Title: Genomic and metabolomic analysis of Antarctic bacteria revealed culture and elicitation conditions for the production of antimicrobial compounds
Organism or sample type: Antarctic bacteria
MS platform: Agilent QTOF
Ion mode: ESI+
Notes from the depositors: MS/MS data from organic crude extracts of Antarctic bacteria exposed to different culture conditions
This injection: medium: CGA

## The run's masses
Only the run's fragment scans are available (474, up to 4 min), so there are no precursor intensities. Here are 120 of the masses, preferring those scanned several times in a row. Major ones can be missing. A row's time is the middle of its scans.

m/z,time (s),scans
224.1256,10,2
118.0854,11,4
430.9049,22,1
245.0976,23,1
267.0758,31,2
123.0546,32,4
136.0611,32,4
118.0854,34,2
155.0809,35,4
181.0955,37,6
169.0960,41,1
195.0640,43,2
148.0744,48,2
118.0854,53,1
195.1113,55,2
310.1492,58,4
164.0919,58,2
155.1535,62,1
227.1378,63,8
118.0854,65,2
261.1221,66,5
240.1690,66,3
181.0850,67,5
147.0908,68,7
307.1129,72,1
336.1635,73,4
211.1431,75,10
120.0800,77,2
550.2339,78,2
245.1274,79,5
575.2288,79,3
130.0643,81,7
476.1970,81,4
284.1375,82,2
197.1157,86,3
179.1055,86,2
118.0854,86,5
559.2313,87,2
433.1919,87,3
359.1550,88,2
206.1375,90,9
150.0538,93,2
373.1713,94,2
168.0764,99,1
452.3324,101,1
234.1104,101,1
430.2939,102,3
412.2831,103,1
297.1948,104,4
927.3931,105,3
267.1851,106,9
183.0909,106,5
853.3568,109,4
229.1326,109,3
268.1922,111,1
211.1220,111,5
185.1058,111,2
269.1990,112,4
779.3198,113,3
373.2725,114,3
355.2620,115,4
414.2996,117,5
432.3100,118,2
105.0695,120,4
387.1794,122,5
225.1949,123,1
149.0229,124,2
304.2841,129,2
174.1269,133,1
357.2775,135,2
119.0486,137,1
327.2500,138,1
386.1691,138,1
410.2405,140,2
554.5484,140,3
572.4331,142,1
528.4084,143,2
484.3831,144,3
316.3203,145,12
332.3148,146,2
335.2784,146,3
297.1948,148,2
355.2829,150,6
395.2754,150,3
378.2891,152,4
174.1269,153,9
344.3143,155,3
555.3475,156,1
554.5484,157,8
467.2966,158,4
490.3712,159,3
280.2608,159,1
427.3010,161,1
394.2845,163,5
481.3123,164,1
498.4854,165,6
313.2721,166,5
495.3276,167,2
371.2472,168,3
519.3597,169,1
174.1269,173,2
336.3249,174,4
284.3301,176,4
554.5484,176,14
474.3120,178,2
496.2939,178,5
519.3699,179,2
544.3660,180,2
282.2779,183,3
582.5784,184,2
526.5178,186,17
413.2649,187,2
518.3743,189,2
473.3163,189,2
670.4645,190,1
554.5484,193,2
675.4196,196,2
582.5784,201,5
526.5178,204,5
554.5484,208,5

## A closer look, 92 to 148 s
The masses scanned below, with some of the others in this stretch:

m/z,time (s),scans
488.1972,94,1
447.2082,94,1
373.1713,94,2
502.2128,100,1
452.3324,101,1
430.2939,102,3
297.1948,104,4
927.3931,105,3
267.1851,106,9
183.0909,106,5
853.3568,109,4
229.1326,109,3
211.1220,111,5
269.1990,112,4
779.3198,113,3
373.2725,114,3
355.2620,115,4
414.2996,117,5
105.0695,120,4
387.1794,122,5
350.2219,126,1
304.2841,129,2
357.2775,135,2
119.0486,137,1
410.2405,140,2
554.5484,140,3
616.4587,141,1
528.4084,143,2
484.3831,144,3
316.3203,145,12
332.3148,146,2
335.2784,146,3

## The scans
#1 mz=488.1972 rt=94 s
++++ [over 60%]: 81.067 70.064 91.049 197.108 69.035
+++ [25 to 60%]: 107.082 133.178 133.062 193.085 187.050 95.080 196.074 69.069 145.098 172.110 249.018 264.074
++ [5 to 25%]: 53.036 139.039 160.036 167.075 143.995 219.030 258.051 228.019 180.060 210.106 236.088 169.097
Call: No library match. No formula scored well. By mass alone: 70.064 C4H8N+, 69.069 C5H9+, 69.035 C4H5O+. Commonly read as 70.064 (proline immonium), though other structures fit.

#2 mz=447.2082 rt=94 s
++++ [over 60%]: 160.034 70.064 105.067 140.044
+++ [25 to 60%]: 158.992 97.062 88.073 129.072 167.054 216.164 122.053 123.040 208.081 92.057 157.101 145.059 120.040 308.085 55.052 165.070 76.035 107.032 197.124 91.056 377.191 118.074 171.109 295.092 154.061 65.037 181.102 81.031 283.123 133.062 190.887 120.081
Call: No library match. No formula scored well. By mass alone: 157.101 C12H13+, 145.059 C5H9N2O3+, 120.081 C8H10N+, 107.032 C3H7O4+, 70.064 C4H8N+. Commonly read as 120.081 (phenylalanine immonium), 70.064 (proline immonium), though other structures fit.

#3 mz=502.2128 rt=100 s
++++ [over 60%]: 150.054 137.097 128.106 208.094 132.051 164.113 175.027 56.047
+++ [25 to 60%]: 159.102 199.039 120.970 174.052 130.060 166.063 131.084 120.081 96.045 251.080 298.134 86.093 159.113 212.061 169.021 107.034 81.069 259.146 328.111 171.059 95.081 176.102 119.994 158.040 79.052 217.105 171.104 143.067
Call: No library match. No formula scored well. By mass alone: 120.081 C8H10N+. Commonly read as 120.081 (phenylalanine immonium), though other structures fit.

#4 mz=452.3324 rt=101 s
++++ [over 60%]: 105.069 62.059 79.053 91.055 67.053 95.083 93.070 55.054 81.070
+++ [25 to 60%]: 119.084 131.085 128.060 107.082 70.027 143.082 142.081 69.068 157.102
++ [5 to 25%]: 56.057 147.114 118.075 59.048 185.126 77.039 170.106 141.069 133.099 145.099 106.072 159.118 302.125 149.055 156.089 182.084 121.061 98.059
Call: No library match. No formula scored well. By mass alone: 93.070 C7H9+, 91.055 C7H7+, 81.070 C6H9+, 77.039 C6H5+, 69.068 C5H9+, 62.059 C2H8NO+, 59.048 C3H7O+, 55.054 C4H7+. Commonly read as 91.055 (benzyl or tropylium), though other structures fit.

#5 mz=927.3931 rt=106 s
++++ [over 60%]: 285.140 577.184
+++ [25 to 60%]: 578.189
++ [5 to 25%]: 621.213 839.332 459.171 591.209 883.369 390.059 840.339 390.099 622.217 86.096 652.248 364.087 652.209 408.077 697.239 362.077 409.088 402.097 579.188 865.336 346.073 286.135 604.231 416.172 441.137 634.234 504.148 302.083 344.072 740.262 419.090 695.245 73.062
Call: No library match. No formula scored well. By mass alone: 86.096 C5H12N+.

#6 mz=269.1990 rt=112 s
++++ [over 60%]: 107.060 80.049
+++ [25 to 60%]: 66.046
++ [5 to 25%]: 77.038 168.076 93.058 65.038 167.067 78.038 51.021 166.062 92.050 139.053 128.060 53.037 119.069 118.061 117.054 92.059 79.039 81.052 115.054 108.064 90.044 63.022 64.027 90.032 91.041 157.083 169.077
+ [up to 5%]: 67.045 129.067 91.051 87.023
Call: C18H25N2+; most likely C18H24N2 as [M+H]+. No structure assigned. Confidence 0.98. Likely class: Organonitrogen compounds.
Assigned peaks:
- 169.077: C11H9N2+
- 139.053: C11H7+
- 115.054: C9H7+
- 107.060: C6H7N2+
- 92.050: C6H6N+
- 90.032: C6H4N+
- 80.049: C5H6N+
- 77.038: C6H5+
- 65.038: C5H5+
- 63.022: C5H3+
- 53.037: C4H5+
- 51.021: C4H3+

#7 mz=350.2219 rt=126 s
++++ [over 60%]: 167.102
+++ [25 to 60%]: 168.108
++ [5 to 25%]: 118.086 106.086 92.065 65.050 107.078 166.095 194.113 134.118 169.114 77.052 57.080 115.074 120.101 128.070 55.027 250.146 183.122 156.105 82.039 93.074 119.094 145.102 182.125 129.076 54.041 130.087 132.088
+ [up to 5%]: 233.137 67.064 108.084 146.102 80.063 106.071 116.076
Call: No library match. No formula scored well. By mass alone: 134.118 C6H16NO2+, 130.087 C6H12NO2+, 120.101 C5H14NO2+, 118.086 C5H12NO2+, 106.086 C4H12NO2+.

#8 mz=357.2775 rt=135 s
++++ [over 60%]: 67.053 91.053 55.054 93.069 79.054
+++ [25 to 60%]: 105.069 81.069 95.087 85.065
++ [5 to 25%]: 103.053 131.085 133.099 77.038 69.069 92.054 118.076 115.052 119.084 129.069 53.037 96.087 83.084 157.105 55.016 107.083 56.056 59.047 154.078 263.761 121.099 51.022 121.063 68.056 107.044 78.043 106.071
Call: Ion formula probably C24H37O2+. Confidence 0.56.
Assigned peaks:
- 133.099: C10H13+
- 131.085: C10H11+
- 129.069: C10H9+
- 121.099: C9H13+
- 121.063: C8H9O+
- 119.084: C9H11+
- 105.069: C8H9+
- 103.053: C8H7+
- 95.087: C7H11+
- 93.069: C7H9+
- 91.053: C7H7+
- 85.065: C5H9O+
- 83.084: C6H11+
- 81.069: C6H9+
- 79.054: C6H7+
- 77.038: C6H5+
- 69.069: C5H9+
- 67.053: C5H7+
- 59.047: C3H7O+
- 55.054: C4H7+
- 55.016: C3H3O+
- 53.037: C4H5+
- 51.022: C4H3+

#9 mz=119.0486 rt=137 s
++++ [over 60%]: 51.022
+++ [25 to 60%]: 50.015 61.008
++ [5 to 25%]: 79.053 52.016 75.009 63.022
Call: Ion formula C8H7O+; adduct and structure open. Confidence 1.00.
Assigned peaks:
- 63.022: C5H3+ (loss of C3H4O)
- 51.022: C4H3+ (loss of C4H4O)

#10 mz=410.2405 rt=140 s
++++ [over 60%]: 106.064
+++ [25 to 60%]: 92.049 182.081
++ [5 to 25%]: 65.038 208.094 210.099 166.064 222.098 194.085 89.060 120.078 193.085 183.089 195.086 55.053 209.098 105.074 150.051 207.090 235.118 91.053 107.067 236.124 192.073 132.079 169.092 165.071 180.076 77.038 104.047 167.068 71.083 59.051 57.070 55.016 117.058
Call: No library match. No formula scored well. By mass alone: 89.060 C4H9O2+, 57.070 C4H9+, 55.053 C4H7+.

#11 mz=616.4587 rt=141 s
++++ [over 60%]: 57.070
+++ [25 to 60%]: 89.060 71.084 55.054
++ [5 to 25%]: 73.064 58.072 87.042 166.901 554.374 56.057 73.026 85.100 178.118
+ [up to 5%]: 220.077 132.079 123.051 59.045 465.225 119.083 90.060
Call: C30H66NO11+; most likely C30H62O11 as [M+NH4]+. No structure assigned. Confidence 0.93. Likely class: Organooxygen compounds.
Assigned peaks:
- 89.060: C4H9O2+
- 87.042: C4H7O2+
- 85.100: C6H13+
- 73.064: C4H9O+
- 71.084: C5H11+
- 57.070: C4H9+
- 55.054: C4H7+
Ranked candidates for C30H62O11 [M+NH4]+:
- CCCCCCCCCCOCCOCCOCCOCCOCCOCCOCCOCCOCCOCCO 49%
- something else 51%

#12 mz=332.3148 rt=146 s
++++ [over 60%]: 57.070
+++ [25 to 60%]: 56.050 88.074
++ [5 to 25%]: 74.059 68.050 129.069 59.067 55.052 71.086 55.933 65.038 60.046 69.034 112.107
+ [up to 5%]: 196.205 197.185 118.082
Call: Ion formula C19H42NO3+; adduct and structure open. Confidence 0.96. Likely class: Organonitrogen compounds.
Assigned peaks:
- 88.074: C4H10NO+
- 74.059: C3H8NO+
- 71.086: C5H11+
- 69.034: C4H5O+
- 68.050: C4H6N+
- 65.038: C5H5+
- 60.046: C2H6NO+
- 57.070: C4H9+
- 56.050: C3H6N+
Ranked candidates for C19H41NO3 [M+H]+:
- CCCCCCCCCCCCCCC[N+]([O-])(CCO)CCO (in silico) 13%
- 2-[3-dodecoxypropyl(2-hydroxyethyl)amino]ethanol, CCCCCCCCCCCCOCCCN(CCO)CCO 4%
- CCCCCCCCCCCCCCOCN(CCO)CCO (in silico) 3%
- something else 80%

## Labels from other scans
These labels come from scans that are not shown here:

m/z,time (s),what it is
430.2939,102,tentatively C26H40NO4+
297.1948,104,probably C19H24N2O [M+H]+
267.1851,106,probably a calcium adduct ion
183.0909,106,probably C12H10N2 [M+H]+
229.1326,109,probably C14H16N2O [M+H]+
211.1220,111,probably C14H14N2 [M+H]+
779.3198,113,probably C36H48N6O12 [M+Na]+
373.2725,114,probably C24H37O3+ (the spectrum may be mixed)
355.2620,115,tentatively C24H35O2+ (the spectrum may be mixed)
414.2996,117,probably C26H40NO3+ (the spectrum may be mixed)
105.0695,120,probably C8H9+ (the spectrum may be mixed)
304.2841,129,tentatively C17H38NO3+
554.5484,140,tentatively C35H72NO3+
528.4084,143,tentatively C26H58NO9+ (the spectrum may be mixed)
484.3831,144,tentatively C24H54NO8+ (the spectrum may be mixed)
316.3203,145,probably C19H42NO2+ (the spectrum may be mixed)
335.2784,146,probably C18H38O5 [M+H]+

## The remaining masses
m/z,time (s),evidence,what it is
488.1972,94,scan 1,unassigned
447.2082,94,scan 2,unassigned
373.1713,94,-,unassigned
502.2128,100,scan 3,unassigned
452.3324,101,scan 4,unassigned
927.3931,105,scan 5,unassigned
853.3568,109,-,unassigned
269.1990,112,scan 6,probably C18H24N2 [M+H]+
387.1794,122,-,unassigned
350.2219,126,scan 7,unassigned
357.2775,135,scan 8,tentatively C24H37O2+
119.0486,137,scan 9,C8H7O+
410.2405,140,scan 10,unassigned
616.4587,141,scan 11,probably C30H62O11 [M+NH4]+
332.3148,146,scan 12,C19H42NO3+